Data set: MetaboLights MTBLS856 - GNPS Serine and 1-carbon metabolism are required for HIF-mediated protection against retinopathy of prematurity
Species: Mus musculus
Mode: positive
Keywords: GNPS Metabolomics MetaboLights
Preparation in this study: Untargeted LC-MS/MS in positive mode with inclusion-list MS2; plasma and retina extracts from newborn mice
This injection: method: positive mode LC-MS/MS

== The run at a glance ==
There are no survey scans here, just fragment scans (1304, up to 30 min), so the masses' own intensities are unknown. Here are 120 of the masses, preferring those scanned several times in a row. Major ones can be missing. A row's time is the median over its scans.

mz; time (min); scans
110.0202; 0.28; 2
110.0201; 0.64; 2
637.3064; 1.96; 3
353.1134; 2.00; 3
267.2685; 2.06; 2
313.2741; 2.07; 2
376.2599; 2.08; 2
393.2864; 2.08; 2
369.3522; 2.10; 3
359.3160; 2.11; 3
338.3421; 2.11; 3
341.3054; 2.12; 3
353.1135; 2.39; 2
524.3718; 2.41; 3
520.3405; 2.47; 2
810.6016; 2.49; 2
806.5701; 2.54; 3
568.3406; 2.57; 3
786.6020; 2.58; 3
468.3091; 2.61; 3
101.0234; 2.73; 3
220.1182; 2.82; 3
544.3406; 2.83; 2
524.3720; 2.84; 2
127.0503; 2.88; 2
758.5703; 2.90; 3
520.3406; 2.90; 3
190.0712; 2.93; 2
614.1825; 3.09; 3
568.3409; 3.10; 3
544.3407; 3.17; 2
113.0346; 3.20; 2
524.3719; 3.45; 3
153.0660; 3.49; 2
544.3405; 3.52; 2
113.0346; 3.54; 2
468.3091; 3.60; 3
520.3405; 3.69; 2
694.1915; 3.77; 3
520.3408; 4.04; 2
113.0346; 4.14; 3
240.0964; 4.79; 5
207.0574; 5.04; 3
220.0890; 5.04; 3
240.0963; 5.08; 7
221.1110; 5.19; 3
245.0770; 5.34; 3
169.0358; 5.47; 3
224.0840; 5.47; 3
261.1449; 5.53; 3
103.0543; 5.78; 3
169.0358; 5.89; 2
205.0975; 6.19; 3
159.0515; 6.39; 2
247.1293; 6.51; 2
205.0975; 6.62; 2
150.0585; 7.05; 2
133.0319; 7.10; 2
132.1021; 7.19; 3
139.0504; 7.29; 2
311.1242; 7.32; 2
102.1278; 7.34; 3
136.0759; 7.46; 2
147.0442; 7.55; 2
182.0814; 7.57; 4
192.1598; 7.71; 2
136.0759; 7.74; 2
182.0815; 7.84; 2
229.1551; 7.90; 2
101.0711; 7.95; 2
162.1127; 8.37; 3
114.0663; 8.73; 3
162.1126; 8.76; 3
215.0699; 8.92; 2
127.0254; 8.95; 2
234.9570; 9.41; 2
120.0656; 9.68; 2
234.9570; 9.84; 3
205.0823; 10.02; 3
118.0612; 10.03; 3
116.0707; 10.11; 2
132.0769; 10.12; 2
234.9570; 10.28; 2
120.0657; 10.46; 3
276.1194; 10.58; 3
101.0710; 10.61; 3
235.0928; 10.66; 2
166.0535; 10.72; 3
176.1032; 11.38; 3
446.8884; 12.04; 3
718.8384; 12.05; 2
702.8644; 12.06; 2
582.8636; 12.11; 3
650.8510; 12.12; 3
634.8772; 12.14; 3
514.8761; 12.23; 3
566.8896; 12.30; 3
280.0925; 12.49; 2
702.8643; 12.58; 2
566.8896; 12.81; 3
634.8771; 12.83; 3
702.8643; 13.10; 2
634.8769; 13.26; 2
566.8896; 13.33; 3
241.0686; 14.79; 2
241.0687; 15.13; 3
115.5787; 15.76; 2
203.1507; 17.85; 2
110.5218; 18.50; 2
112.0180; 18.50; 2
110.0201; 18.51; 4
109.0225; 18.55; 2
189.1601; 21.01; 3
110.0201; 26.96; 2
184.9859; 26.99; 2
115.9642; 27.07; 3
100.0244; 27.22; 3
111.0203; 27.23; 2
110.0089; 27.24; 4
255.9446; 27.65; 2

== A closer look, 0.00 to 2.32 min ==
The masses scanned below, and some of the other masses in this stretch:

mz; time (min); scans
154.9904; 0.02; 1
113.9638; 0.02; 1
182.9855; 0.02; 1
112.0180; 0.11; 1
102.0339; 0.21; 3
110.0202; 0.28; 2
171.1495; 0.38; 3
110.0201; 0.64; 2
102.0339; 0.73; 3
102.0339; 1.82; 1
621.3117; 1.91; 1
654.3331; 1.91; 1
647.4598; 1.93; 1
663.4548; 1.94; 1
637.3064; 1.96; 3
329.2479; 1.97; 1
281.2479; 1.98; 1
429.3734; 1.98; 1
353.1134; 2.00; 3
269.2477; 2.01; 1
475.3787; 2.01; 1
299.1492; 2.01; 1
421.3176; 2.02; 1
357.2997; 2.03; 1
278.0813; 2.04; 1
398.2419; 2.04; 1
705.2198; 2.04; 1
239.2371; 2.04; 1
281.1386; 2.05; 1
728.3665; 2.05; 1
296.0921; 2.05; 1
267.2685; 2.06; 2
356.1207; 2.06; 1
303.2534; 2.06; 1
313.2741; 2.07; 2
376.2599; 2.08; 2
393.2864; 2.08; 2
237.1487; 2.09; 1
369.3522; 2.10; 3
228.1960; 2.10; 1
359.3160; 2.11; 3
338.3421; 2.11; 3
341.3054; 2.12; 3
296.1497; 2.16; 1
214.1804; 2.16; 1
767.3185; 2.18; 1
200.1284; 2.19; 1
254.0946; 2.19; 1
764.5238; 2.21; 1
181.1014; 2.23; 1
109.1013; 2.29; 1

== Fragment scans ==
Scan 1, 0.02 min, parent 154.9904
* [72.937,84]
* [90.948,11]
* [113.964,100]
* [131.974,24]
Likely inorganic or metal-containing ion. Estimated probability 0.80.

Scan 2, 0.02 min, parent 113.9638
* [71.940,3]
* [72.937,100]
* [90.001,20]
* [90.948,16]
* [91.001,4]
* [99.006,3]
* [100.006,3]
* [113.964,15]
Likely inorganic or metal-containing ion. Estimated probability 0.80.

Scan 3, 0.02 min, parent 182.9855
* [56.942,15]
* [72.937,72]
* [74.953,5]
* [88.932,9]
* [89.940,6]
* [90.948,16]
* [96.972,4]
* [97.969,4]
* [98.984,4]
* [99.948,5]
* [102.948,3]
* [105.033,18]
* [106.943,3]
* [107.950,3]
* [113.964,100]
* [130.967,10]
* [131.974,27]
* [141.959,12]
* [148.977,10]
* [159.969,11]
Likely inorganic or metal-containing ion. Estimated probability 0.80.

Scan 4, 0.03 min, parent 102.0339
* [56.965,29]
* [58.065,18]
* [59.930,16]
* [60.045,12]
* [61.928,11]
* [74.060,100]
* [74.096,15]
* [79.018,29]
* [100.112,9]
No confident match or formula.

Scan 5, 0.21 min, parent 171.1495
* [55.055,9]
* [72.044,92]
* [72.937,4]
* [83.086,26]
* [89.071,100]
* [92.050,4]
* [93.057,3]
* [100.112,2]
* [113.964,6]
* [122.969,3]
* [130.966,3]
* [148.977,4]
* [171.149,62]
C9H19N2O+; most likely C9H18N2O as [M+H]+. No structure assigned. Estimated probability 0.90.
Assigned peaks: m/z 55.055 C4H7+ (loss of C5H12N2O) | m/z 72.044 C3H6NO+ (loss of C6H13N) | m/z 83.086 C6H11+ (loss of C3H8N2O) | m/z 89.071 C3H9N2O+ (loss of C6H10) | m/z 92.050 C6H6N+ | m/z 171.149 C9H19N2O+ precursor
Structure candidates for C9H18N2O [M+H]+, most likely first: 3-Cyclohexyl-1,1-dimethylurea, CN(C)C(=O)NC1CCCCC1 0.28 | none of these 0.72

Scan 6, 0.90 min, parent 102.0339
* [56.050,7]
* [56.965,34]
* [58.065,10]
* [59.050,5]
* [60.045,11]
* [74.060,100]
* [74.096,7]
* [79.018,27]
Unknown.

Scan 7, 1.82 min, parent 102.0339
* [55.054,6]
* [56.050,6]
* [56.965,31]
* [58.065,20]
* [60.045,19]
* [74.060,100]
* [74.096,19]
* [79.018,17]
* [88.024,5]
Unknown.

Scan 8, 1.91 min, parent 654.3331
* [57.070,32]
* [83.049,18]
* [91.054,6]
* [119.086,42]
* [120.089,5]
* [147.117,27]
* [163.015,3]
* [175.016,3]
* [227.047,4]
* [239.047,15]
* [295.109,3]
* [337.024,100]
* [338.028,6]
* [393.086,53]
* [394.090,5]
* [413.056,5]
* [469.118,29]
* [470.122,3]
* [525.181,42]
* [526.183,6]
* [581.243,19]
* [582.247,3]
Ion formula probably C33H54NO8P2+. Estimated probability 0.59.
Assigned peaks: m/z 57.070 C4H9+ | m/z 83.049 C5H7O+ | m/z 91.054 C7H7+ | m/z 119.086 C9H11+ | m/z 147.117 C11H15+ | m/z 239.047 C11H12O4P+ | m/z 337.024 C11H15O8P2+ | m/z 393.086 C15H23O8P2+ | m/z 413.056 C17H19O8P2+ | m/z 469.118 C21H27O8P2+ (loss of C12H27N) | m/z 525.181 C25H35O8P2+ (loss of C8H19N) | m/z 581.243 C29H43O8P2+ (loss of C4H11N)
Structure candidates for C33H50O8P2 [M+NH4]+, most likely first: CC(C)(C)c1ccc(OP2(=O)OCC3(CO2)COP(=O)(Oc2ccc(C(C)(C)C)cc2C(C)(C)C)OC3)c(C(C)(C)C)c1 0.35 | none of these 0.65

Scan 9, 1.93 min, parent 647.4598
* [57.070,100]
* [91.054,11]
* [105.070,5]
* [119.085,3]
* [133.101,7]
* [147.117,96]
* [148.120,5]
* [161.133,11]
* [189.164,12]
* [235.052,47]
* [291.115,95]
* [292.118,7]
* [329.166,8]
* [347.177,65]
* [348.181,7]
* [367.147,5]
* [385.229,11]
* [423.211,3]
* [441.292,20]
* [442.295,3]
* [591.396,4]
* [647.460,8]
[M+H]+ of C42H63O3P; best candidate, uncertain: Irgafos 168, CC(C)(C)c1ccc(OP(Oc2ccc(C(C)(C)C)cc2C(C)(C)C)Oc2ccc(C(C)(C)C)cc2C(C)(C)C)c(C(C)(C)C)c1. Estimated probability 0.51.
Assigned peaks: m/z 57.070 C4H9+ | m/z 91.054 C7H7+ | m/z 105.070 C8H9+ | m/z 133.101 C10H13+ | m/z 147.117 C11H15+ | m/z 161.133 C12H17+ | m/z 189.164 C14H21+ | m/z 235.052 C12H12O3P+ | m/z 291.115 C16H20O3P+ | m/z 347.177 C20H28O3P+ | m/z 367.147 C22H24O3P+ | m/z 647.460 C42H64O3P+ precursor
Structure candidates for C42H63O3P [M+H]+, most likely first: Irgafos 168, CC(C)(C)c1ccc(OP(Oc2ccc(C(C)(C)C)cc2C(C)(C)C)Oc2ccc(C(C)(C)C)cc2C(C)(C)C)c(C(C)(C)C)c1 0.51 | tris(3,5-ditert-butylphenyl) phosphite, CC(C)(C)c1cc(OP(Oc2cc(C(C)(C)C)cc(C(C)(C)C)c2)Oc2cc(C(C)(C)C)cc(C(C)(C)C)c2)cc(C(C)(C)C)c1 0.07 | none of these 0.42

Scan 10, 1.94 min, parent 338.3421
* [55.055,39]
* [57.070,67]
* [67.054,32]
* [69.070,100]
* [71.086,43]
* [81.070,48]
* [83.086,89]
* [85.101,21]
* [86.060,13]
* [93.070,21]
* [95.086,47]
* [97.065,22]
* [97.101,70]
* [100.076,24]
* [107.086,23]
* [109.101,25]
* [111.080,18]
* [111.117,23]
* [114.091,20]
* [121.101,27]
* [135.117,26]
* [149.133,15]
C22H44NO+; most likely C22H43NO as [M+H]+. No structure assigned. Estimated probability 0.89.
Assigned peaks: m/z 55.055 C4H7+ | m/z 57.070 C4H9+ | m/z 67.054 C5H7+ | m/z 69.070 C5H9+ | m/z 71.086 C5H11+ | m/z 81.070 C6H9+ | m/z 83.086 C6H11+ | m/z 85.101 C6H13+ | m/z 86.060 C4H8NO+ | m/z 93.070 C7H9+ | m/z 95.086 C7H11+ | m/z 97.065 C6H9O+ | m/z 97.101 C7H13+ | m/z 100.076 C5H10NO+ | m/z 107.086 C8H11+ | m/z 109.101 C8H13+ | m/z 111.080 C7H11O+ | m/z 111.117 C8H15+ | m/z 114.091 C6H12NO+ | m/z 121.101 C9H13+ | m/z 135.117 C10H15+ | m/z 149.133 C11H17+

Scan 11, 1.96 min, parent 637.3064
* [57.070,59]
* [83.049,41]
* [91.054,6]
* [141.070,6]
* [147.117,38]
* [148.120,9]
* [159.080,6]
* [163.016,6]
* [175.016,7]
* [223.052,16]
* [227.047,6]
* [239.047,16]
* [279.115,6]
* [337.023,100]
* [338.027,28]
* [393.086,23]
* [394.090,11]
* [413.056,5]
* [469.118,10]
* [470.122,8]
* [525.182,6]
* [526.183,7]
Ion formula probably C33H51O8P2+. A better scan would help confirm this. Estimated probability 0.75.
Assigned peaks: m/z 57.070 C4H9+ | m/z 83.049 C5H7O+ | m/z 91.054 C7H7+ | m/z 141.070 C11H9+ | m/z 147.117 C11H15+ | m/z 159.080 C11H11O+ | m/z 163.016 C5H8O4P+ | m/z 175.016 C6H8O4P+ | m/z 223.052 C11H12O3P+ | m/z 227.047 C10H12O4P+ | m/z 239.047 C11H12O4P+ | m/z 279.115 C15H20O3P+ | m/z 337.023 C11H15O8P2+ | m/z 393.086 C15H23O8P2+ | m/z 413.056 C17H19O8P2+ | m/z 469.118 C21H27O8P2+ (loss of C12H24) | m/z 525.182 C25H35O8P2+ (loss of C8H16)
Structure candidates for C33H50O8P2 [M+H]+, most likely first: CC(C)(C)c1ccc(OP2OCC3(CO2)COP(Oc2ccc(C(C)(CO)CO)cc2C(C)(C)C)OC3)c(C(C)(C)C)c1 (in silico) 0.08 | CC(C)(C)c1ccc(OP2(=O)OCC3(CO2)COP(=O)(Oc2ccc(C(C)(C)C)cc2C(C)(C)C)OC3)c(C(C)(C)C)c1 0.07 | none of these 0.85

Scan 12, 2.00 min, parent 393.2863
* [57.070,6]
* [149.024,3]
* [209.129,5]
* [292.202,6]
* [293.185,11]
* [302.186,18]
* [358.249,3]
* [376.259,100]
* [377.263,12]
[M+NH4]+ of C21H33N3O3; best candidate, uncertain: CC(C)(C)C(=O)Nc1cc(NC(=O)C(C)(C)C)cc(NC(=O)C(C)(C)C)c1. Estimated probability 0.67. Likely class: Benzene and substituted derivatives.
Assigned peaks: m/z 57.070 C4H9+ | m/z 209.129 C11H17N2O2+ (loss of C10H20N2O) | m/z 292.202 C16H26N3O2+ (loss of C5H11NO) | m/z 293.185 C16H25N2O3+ (loss of C5H12N2) | m/z 376.259 C21H34N3O3+ (loss of NH3)
Structure candidates for C21H33N3O3 [M+NH4]+, most likely first: CC(C)(C)C(=O)Nc1cc(NC(=O)C(C)(C)C)cc(NC(=O)C(C)(C)C)c1 0.67 | N-[3,5-bis(2-methylbutanoylamino)phenyl]-2-methylbutanamide, CCC(C)C(=O)Nc1cc(NC(=O)C(C)CC)cc(NC(=O)C(C)CC)c1 0.05 | none of these 0.28

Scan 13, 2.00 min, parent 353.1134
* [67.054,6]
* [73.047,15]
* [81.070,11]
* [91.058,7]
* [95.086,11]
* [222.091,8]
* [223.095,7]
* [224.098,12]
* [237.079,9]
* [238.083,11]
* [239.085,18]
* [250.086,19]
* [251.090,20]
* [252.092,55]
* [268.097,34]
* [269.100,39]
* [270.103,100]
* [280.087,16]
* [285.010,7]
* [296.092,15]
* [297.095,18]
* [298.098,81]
The ion is C19H17N2O5+. A better scan would help confirm this. Much of the strong signal is not assigned to this ion.

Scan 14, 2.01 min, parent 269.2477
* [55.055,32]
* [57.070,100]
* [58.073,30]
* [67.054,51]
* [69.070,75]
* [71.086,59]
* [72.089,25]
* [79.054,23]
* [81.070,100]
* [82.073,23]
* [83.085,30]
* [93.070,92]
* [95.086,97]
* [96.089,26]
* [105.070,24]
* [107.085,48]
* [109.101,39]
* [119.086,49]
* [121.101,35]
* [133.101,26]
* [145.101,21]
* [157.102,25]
C17H33O2+; most likely C17H32O2 as [M+H]+. No structure assigned. Estimated probability 0.84.
Assigned peaks: m/z 55.055 C4H7+ | m/z 57.070 C4H9+ | m/z 67.054 C5H7+ | m/z 69.070 C5H9+ | m/z 71.086 C5H11+ (loss of C12H22O2) | m/z 79.054 C6H7+ | m/z 81.070 C6H9+ (loss of C11H24O2) | m/z 83.085 C6H11+ (loss of C11H22O2) | m/z 93.070 C7H9+ | m/z 95.086 C7H11+ (loss of C10H22O2) | m/z 105.070 C8H9+ | m/z 107.085 C8H11+ | m/z 109.101 C8H13+ (loss of C9H20O2) | m/z 119.086 C9H11+ | m/z 121.101 C9H13+ | m/z 133.101 C10H13+

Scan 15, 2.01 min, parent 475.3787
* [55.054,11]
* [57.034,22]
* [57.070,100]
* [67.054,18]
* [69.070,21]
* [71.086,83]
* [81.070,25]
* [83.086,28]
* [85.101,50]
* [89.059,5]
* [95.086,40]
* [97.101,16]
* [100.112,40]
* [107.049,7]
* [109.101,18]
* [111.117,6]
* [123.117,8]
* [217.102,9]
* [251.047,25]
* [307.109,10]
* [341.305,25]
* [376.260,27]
Ion formula probably C30H51O4+. Estimated probability 0.89.
Assigned peaks: m/z 55.054 C4H7+ | m/z 57.034 C3H5O+ | m/z 57.070 C4H9+ | m/z 67.054 C5H7+ | m/z 69.070 C5H9+ | m/z 71.086 C5H11+ | m/z 81.070 C6H9+ | m/z 83.086 C6H11+ | m/z 85.101 C6H13+ | m/z 95.086 C7H11+ | m/z 97.101 C7H13+ | m/z 107.049 C7H7O+ | m/z 109.101 C8H13+ | m/z 111.117 C8H15+ | m/z 123.117 C9H15+ | m/z 341.305 C21H41O3+ (loss of C9H10O)

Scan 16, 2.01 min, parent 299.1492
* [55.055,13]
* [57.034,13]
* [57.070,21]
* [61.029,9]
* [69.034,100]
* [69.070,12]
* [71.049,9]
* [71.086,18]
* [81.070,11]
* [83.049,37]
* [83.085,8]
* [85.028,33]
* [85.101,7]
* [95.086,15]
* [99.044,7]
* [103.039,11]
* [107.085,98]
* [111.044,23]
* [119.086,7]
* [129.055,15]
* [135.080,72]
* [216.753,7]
C15H23O6+; most likely C15H22O6 as [M+H]+. No structure assigned. Estimated probability 0.85.
Assigned peaks: m/z 55.055 C4H7+ | m/z 57.034 C3H5O+ | m/z 57.070 C4H9+ | m/z 61.029 C2H5O2+ | m/z 69.034 C4H5O+ | m/z 69.070 C5H9+ | m/z 71.049 C4H7O+ | m/z 71.086 C5H11+ | m/z 81.070 C6H9+ | m/z 83.049 C5H7O+ | m/z 83.085 C6H11+ | m/z 85.028 C4H5O2+ | m/z 85.101 C6H13+ | m/z 95.086 C7H11+ | m/z 99.044 C5H7O2+ | m/z 103.039 C4H7O3+ (loss of C11H16O3) | m/z 107.085 C8H11+ (loss of C7H12O6) | m/z 111.044 C6H7O2+ (loss of C9H16O4) | m/z 119.086 C9H11+ (loss of C6H12O6) | m/z 129.055 C6H9O3+ (loss of C9H14O3) | m/z 135.080 C9H11O+ (loss of C6H12O5)

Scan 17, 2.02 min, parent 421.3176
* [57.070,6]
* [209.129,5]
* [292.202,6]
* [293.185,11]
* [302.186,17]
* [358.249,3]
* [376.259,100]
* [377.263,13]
Precursor loses C2H7N to 376.259. Low-mass fragments fit 57.070 C4H9+. Formula candidates: C23H41N4O3+, score 0.34.

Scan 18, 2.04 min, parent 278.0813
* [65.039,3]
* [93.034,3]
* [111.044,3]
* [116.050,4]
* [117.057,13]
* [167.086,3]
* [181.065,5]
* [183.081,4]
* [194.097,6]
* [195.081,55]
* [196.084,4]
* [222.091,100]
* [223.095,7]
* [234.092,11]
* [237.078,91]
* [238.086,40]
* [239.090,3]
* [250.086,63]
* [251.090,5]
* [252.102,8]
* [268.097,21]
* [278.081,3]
Ion formula probably C17H12NO3+. Estimated probability 0.81.
Assigned peaks: m/z 116.050 C8H6N+ (loss of C9H6O3) | m/z 117.057 C8H7N+• | m/z 181.065 C13H9O+ (loss of C4H3NO2) | m/z 194.097 C14H12N+ (loss of C3O3) | m/z 195.081 C14H11O+ (loss of C3HNO2) | m/z 222.091 C15H12NO+ (loss of C2O2) | m/z 234.092 C16H12NO+ (loss of CO2) | m/z 237.078 C15H11NO2+• | m/z 250.086 C16H12NO2+ (loss of CO) | m/z 278.081 C17H12NO3+ precursor

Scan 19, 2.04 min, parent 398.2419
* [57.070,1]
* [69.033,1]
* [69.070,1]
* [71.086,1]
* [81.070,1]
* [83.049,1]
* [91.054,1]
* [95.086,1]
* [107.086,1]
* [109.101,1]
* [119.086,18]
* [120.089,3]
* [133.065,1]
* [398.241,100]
Comes out with scan 12, and together they fit one molecule, C21H33N3O3, as [M+NH4]+ there and [M+Na]+ here. [M+Na]+ of C21H33N3O3; best candidate, uncertain: CC(C)(C)C(=O)Nc1cc(NC(=O)C(C)(C)C)cc(NC(=O)C(C)(C)C)c1. This ion alone may not settle the call. Estimated probability 0.61.
Assigned peaks: m/z 57.070 C4H9+ | m/z 69.033 C4H5O+ | m/z 83.049 C5H7O+ | m/z 107.086 C8H11+ | m/z 119.086 C9H11+ | m/z 398.241 C21H33N3NaO3+ precursor

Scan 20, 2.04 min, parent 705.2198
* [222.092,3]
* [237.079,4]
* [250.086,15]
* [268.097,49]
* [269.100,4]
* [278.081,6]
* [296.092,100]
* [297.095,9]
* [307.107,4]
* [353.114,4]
[2M+H]+ of C19H16N2O5; best candidate, uncertain: Roxadustat, Cc1nc(C(=O)NCC(=O)O)c(O)c2ccc(Oc3ccccc3)cc12. This ion alone may not settle the call. Estimated probability 0.61.
Assigned peaks: m/z 250.086 C16H12NO2+ | m/z 268.097 C16H14NO3+ | m/z 278.081 C17H12NO3+ | m/z 296.092 C17H14NO4+ | m/z 307.107 C18H15N2O3+

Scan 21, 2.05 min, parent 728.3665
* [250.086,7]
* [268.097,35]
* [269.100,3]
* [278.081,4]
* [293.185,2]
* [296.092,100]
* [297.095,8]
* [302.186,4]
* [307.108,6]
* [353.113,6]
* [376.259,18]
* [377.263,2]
No annotation.

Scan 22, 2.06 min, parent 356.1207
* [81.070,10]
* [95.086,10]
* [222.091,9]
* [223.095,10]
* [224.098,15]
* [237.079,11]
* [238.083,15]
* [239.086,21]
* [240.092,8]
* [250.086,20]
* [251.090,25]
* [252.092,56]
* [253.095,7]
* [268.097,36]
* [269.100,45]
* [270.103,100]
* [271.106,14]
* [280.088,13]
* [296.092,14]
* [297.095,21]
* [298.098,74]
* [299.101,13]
Low-mass fragments fit 95.086 C7H11+, 81.070 C6H9+.

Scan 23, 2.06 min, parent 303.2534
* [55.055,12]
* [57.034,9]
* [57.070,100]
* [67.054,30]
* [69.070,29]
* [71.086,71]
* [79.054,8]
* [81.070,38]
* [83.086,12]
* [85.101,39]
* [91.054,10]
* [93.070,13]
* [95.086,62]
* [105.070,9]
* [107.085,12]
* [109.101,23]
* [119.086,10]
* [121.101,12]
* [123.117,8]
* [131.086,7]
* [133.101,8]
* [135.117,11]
C17H35O4+; most likely C17H34O4 as [M+H]+. No structure assigned. Estimated probability 0.98.
Assigned peaks: m/z 55.055 C4H7+ | m/z 57.034 C3H5O+ | m/z 57.070 C4H9+ | m/z 67.054 C5H7+ | m/z 69.070 C5H9+ | m/z 71.086 C5H11+ | m/z 79.054 C6H7+ | m/z 81.070 C6H9+ | m/z 83.086 C6H11+ | m/z 85.101 C6H13+ | m/z 91.054 C7H7+ | m/z 93.070 C7H9+ | m/z 95.086 C7H11+ | m/z 105.070 C8H9+ | m/z 107.085 C8H11+ | m/z 109.101 C8H13+ | m/z 119.086 C9H11+ | m/z 121.101 C9H13+ | m/z 123.117 C9H15+ | m/z 131.086 C10H11+ | m/z 133.101 C10H13+ | m/z 135.117 C10H15+

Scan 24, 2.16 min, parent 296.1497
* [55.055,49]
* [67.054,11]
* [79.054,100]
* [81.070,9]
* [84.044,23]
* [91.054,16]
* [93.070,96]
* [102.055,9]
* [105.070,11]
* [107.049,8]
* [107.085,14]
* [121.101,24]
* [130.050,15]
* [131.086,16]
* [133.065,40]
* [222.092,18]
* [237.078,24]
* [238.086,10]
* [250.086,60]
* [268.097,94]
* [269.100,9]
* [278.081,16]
C15H22NO5+; most likely C15H21NO5 as [M+H]+. No structure assigned. Estimated probability 0.78.
Assigned peaks: m/z 55.055 C4H7+ | m/z 67.054 C5H7+ | m/z 79.054 C6H7+ | m/z 81.070 C6H9+ | m/z 84.044 C4H6NO+ | m/z 91.054 C7H7+ | m/z 93.070 C7H9+ | m/z 102.055 C4H8NO2+ (loss of C11H14O3) | m/z 105.070 C8H9+ (loss of C7H13NO5) | m/z 107.049 C7H7O+ (loss of C8H15NO4) | m/z 107.085 C8H11+ (loss of C7H11NO5) | m/z 121.101 C9H13+ (loss of C6H9NO5) | m/z 130.050 C5H8NO3+ (loss of C10H14O2) | m/z 131.086 C10H11+ (loss of C5H11NO5) | m/z 133.065 C9H9O+ (loss of C6H13NO4)

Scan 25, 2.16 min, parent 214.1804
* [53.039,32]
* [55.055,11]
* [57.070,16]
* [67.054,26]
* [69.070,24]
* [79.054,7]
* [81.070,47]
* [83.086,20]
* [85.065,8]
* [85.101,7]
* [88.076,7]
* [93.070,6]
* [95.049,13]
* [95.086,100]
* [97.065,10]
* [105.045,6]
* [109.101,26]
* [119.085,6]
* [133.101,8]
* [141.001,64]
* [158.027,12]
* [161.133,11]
C12H24NO2+; most likely C12H20O2 as [M+NH4]+. No structure assigned. Estimated probability 0.87.
Assigned peaks: m/z 53.039 C4H5+ (loss of C8H19NO2) | m/z 55.055 C4H7+ (loss of C8H17NO2) | m/z 57.070 C4H9+ (loss of C8H15NO2) | m/z 67.054 C5H7+ (loss of C7H17NO2) | m/z 69.070 C5H9+ (loss of C7H15NO2) | m/z 79.054 C6H7+ | m/z 81.070 C6H9+ (loss of C6H15NO2) | m/z 83.086 C6H11+ (loss of C6H13NO2) | m/z 85.065 C5H9O+ (loss of C7H15NO) | m/z 85.101 C6H13+ (loss of C6H11NO2) | m/z 93.070 C7H9+ | m/z 95.049 C6H7O+ | m/z 95.086 C7H11+ (loss of C5H13NO2) | m/z 97.065 C6H9O+ (loss of C6H15NO) | m/z 109.101 C8H13+ (loss of C4H11NO2) | m/z 119.085 C9H11+ | m/z 133.101 C10H13+ | m/z 161.133 C12H17+ (loss of 2 H2O + NH3)

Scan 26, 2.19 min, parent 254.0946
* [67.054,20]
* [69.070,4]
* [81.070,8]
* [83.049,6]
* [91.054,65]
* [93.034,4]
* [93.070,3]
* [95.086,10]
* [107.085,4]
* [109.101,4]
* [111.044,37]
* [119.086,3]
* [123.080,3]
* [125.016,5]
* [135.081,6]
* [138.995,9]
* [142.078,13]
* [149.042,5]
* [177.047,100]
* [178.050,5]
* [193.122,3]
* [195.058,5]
Ion formula probably C13H17ClNO2+. The call may need more than this one scan. Estimated probability 0.66.
Assigned peaks: m/z 67.054 C5H7+ (loss of C8H10ClNO2) | m/z 81.070 C6H9+ (loss of C7H8ClNO2) | m/z 83.049 C5H7O+ (loss of C8H10ClNO) | m/z 91.054 C7H7+ (loss of C6H10ClNO2) | m/z 95.086 C7H11+ (loss of C6H6ClNO2) | m/z 111.044 C6H7O2+ (loss of C7H10ClN) | m/z 125.016 C7H6Cl+ (loss of C6H11NO2) | m/z 135.081 C9H11O+ (loss of C4H6ClNO) | m/z 138.995 C7H4ClO+ (loss of C6H13NO) | m/z 142.078 C11H10+• | m/z 177.047 C11H10Cl+ (loss of C2H7NO2)

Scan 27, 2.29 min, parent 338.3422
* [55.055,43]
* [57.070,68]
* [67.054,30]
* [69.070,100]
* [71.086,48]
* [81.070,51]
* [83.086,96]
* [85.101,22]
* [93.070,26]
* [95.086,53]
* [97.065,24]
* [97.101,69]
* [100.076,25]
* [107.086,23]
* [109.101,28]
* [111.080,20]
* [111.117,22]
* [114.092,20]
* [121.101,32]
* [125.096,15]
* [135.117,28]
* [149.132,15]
C22H44NO+; most likely C22H43NO as [M+H]+. No structure assigned. Estimated probability 0.89.
Assigned peaks: m/z 55.055 C4H7+ | m/z 57.070 C4H9+ | m/z 67.054 C5H7+ | m/z 69.070 C5H9+ | m/z 71.086 C5H11+ | m/z 81.070 C6H9+ | m/z 83.086 C6H11+ | m/z 85.101 C6H13+ | m/z 93.070 C7H9+ | m/z 95.086 C7H11+ | m/z 97.065 C6H9O+ | m/z 97.101 C7H13+ | m/z 100.076 C5H10NO+ | m/z 107.086 C8H11+ | m/z 109.101 C8H13+ | m/z 111.080 C7H11O+ | m/z 111.117 C8H15+ | m/z 114.092 C6H12NO+ | m/z 121.101 C9H13+ | m/z 125.096 C8H13O+ | m/z 135.117 C10H15+ | m/z 149.132 C11H17+

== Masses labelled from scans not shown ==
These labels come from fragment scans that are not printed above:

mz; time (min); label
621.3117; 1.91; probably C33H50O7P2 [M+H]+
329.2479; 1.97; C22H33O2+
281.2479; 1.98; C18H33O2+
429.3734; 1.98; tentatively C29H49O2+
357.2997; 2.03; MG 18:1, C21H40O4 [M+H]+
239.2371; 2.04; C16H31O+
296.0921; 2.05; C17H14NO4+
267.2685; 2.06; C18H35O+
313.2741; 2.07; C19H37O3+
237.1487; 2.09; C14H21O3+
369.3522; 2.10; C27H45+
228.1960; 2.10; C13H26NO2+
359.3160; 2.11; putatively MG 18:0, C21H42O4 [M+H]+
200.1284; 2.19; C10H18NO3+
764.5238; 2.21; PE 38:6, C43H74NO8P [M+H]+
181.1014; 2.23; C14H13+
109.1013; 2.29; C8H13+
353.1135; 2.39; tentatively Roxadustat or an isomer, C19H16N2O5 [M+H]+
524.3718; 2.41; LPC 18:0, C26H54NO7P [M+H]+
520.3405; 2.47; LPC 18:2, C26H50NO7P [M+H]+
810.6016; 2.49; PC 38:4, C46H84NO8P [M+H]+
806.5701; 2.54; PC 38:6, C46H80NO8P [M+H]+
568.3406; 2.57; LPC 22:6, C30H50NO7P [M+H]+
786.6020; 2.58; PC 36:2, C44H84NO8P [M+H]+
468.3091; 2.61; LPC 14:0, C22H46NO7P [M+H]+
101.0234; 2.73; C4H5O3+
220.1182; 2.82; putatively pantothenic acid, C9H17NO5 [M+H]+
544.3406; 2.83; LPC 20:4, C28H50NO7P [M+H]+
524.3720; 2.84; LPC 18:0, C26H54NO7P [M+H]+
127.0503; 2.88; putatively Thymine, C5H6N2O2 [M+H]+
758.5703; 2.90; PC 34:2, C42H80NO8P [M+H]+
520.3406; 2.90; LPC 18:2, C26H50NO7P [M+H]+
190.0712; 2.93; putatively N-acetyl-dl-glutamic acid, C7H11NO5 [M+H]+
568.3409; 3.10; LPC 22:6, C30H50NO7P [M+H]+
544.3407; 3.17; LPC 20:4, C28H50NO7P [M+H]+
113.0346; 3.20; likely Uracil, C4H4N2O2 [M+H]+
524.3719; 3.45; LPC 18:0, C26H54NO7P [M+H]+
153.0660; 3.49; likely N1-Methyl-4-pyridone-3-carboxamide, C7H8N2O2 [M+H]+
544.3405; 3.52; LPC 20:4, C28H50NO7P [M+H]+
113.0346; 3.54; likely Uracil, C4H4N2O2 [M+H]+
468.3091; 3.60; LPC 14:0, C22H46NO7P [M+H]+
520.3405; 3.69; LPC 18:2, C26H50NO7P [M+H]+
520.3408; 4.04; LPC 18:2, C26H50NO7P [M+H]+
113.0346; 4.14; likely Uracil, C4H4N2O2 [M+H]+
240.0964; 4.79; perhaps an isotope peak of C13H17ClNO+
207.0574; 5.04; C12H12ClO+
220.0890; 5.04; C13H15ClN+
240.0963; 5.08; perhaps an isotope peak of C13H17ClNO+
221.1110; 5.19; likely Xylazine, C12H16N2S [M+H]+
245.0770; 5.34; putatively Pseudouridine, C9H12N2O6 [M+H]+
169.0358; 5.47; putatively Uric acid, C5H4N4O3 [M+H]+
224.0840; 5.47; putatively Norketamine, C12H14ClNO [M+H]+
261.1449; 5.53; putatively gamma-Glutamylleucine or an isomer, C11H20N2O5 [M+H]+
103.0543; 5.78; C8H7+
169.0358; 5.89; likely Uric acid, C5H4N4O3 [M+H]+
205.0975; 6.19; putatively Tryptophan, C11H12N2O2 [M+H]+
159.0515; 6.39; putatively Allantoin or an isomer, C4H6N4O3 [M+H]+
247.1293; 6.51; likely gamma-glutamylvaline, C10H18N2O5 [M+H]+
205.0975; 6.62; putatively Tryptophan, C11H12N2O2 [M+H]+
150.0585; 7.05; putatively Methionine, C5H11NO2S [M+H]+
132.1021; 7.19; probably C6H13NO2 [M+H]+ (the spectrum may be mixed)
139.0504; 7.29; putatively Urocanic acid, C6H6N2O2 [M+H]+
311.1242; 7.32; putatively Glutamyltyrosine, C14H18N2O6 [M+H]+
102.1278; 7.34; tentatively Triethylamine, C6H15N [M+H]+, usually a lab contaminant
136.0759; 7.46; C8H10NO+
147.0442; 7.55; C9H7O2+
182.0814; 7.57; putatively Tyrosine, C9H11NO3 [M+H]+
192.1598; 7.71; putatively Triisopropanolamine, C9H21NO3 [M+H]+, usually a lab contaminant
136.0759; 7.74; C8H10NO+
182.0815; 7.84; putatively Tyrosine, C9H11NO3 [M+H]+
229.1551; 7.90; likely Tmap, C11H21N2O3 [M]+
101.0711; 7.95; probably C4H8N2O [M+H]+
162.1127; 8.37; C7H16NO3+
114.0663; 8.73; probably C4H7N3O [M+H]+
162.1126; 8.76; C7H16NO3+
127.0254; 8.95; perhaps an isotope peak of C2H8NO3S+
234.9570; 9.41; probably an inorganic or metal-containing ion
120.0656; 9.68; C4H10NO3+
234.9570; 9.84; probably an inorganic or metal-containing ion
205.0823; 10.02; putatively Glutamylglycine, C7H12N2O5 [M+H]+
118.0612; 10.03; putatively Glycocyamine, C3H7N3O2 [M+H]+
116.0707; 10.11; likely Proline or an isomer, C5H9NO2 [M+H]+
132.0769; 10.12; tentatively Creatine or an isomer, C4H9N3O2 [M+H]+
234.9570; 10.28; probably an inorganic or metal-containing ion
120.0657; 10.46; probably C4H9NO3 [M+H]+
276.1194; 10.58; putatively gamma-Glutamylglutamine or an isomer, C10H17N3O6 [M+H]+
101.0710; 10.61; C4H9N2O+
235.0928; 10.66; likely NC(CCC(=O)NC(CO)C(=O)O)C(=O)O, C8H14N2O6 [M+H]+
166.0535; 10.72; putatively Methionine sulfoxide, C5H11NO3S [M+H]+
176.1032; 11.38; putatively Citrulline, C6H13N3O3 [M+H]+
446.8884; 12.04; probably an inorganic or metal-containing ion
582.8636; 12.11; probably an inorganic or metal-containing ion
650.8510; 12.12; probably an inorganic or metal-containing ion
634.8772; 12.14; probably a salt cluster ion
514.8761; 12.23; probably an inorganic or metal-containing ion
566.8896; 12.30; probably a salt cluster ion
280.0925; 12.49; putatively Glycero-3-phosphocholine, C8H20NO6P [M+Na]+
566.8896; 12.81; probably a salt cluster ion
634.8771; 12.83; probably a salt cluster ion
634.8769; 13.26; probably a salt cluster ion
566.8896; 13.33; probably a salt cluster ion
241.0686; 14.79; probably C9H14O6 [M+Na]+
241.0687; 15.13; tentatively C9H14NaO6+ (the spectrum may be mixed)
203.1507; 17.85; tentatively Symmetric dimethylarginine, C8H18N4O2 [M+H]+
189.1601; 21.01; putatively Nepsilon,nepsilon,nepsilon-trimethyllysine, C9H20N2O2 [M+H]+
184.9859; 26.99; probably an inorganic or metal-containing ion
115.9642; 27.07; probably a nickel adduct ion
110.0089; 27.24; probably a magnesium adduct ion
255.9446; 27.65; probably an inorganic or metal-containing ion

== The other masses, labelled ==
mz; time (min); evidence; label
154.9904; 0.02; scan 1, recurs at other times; probably an inorganic or metal-containing ion (perhaps background, or a peak's tail)
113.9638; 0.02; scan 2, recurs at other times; probably an inorganic or metal-containing ion (perhaps background, or a peak's tail)
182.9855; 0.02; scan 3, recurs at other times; probably an inorganic or metal-containing ion (perhaps background, or a peak's tail)
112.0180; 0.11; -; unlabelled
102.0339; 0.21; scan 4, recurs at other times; unlabelled (perhaps background, or a peak's tail)
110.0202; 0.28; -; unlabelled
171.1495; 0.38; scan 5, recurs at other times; probably C9H18N2O [M+H]+ (perhaps background, or a peak's tail)
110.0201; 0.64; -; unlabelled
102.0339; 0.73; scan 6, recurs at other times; unlabelled (perhaps background, or a peak's tail)
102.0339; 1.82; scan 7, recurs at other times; unlabelled (perhaps background, or a peak's tail)
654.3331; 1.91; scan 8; tentatively C33H54NO8P2+
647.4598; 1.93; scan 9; tentatively Irgafos 168, C42H63O3P [M+H]+, usually a lab contaminant
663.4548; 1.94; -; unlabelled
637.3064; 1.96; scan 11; tentatively C33H51O8P2+
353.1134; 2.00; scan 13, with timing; probably [M+H]+ of the molecule that gives 705.2198 (tentatively Roxadustat)
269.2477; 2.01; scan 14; probably C17H32O2 [M+H]+
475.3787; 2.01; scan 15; tentatively C30H51O4+
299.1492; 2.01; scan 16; probably C15H22O6 [M+H]+
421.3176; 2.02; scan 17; unlabelled
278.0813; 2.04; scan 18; tentatively C17H12NO3+
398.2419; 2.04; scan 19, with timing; probably [M+Na]+ of the molecule that gives 393.2864 (C21H33N3O3), usually a lab contaminant
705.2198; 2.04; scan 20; tentatively Roxadustat, C19H16N2O5 [2M+H]+
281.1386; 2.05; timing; probably [M+H-H2O]+ of the molecule that gives 299.1492 (C15H22O6)
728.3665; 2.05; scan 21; unlabelled
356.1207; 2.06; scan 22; unlabelled
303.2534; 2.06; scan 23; probably C17H34O4 [M+H]+
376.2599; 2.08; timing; probably [M+H]+ of the molecule that gives 393.2864 (C21H33N3O3), usually a lab contaminant
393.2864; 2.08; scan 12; tentatively CC(C)(C)C(=O)Nc1cc(NC(=O)C(C)(C)C)cc(NC(=O)C(C)(C)C)c1, C21H33N3O3 [M+NH4]+, usually a lab contaminant
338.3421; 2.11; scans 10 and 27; probably C22H43NO [M+H]+
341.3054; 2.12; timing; probably [M+H-H2O]+ of the molecule that gives 359.3160 (putatively MG 18:0)
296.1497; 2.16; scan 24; probably C15H21NO5 [M+H]+
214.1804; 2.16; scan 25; probably C12H20O2 [M+NH4]+
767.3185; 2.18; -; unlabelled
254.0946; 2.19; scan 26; tentatively C13H17ClNO2+
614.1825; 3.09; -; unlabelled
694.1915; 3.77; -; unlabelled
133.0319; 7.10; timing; probably [M+H-NH3]+ of the molecule that gives 150.0585 (putatively Methionine)
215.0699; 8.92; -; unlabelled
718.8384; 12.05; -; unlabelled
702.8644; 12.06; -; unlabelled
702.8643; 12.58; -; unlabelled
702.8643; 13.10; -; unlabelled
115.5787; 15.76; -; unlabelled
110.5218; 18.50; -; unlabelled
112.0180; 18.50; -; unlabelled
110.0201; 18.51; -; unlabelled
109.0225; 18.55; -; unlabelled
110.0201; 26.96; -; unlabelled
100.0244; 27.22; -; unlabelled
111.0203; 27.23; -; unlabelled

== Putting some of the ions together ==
- At 2.01 min, 2 masses probably come from one molecule, C15H22O6: 299.1492 [M+H]+ and 281.1386 [M+H-H2O]+.
- At 2.04 min, 2 masses probably come from one molecule, tentatively Roxadustat (C19H16N2O5): 705.2198 [2M+H]+ and 353.1134 [M+H]+.
- At 2.08 min, 3 masses probably come from one molecule, tentatively CC(C)(C)C(=O)Nc1cc(NC(=O)C(C)(C)C)cc(NC(=O)C(C)(C)C)c1 (C21H33N3O3), usually a lab contaminant: 393.2864 [M+NH4]+, 376.2599 [M+H]+ and 398.2419 [M+Na]+.
- At 2.11 min, 2 masses probably come from one molecule, putatively MG 18:0 (C21H42O4): 359.3160 [M+H]+ and 341.3054 [M+H-H2O]+.
- At 7.05 min, 2 masses probably come from one molecule, putatively Methionine (C5H11NO2S): 150.0585 [M+H]+ and 133.0319 [M+H-NH3]+.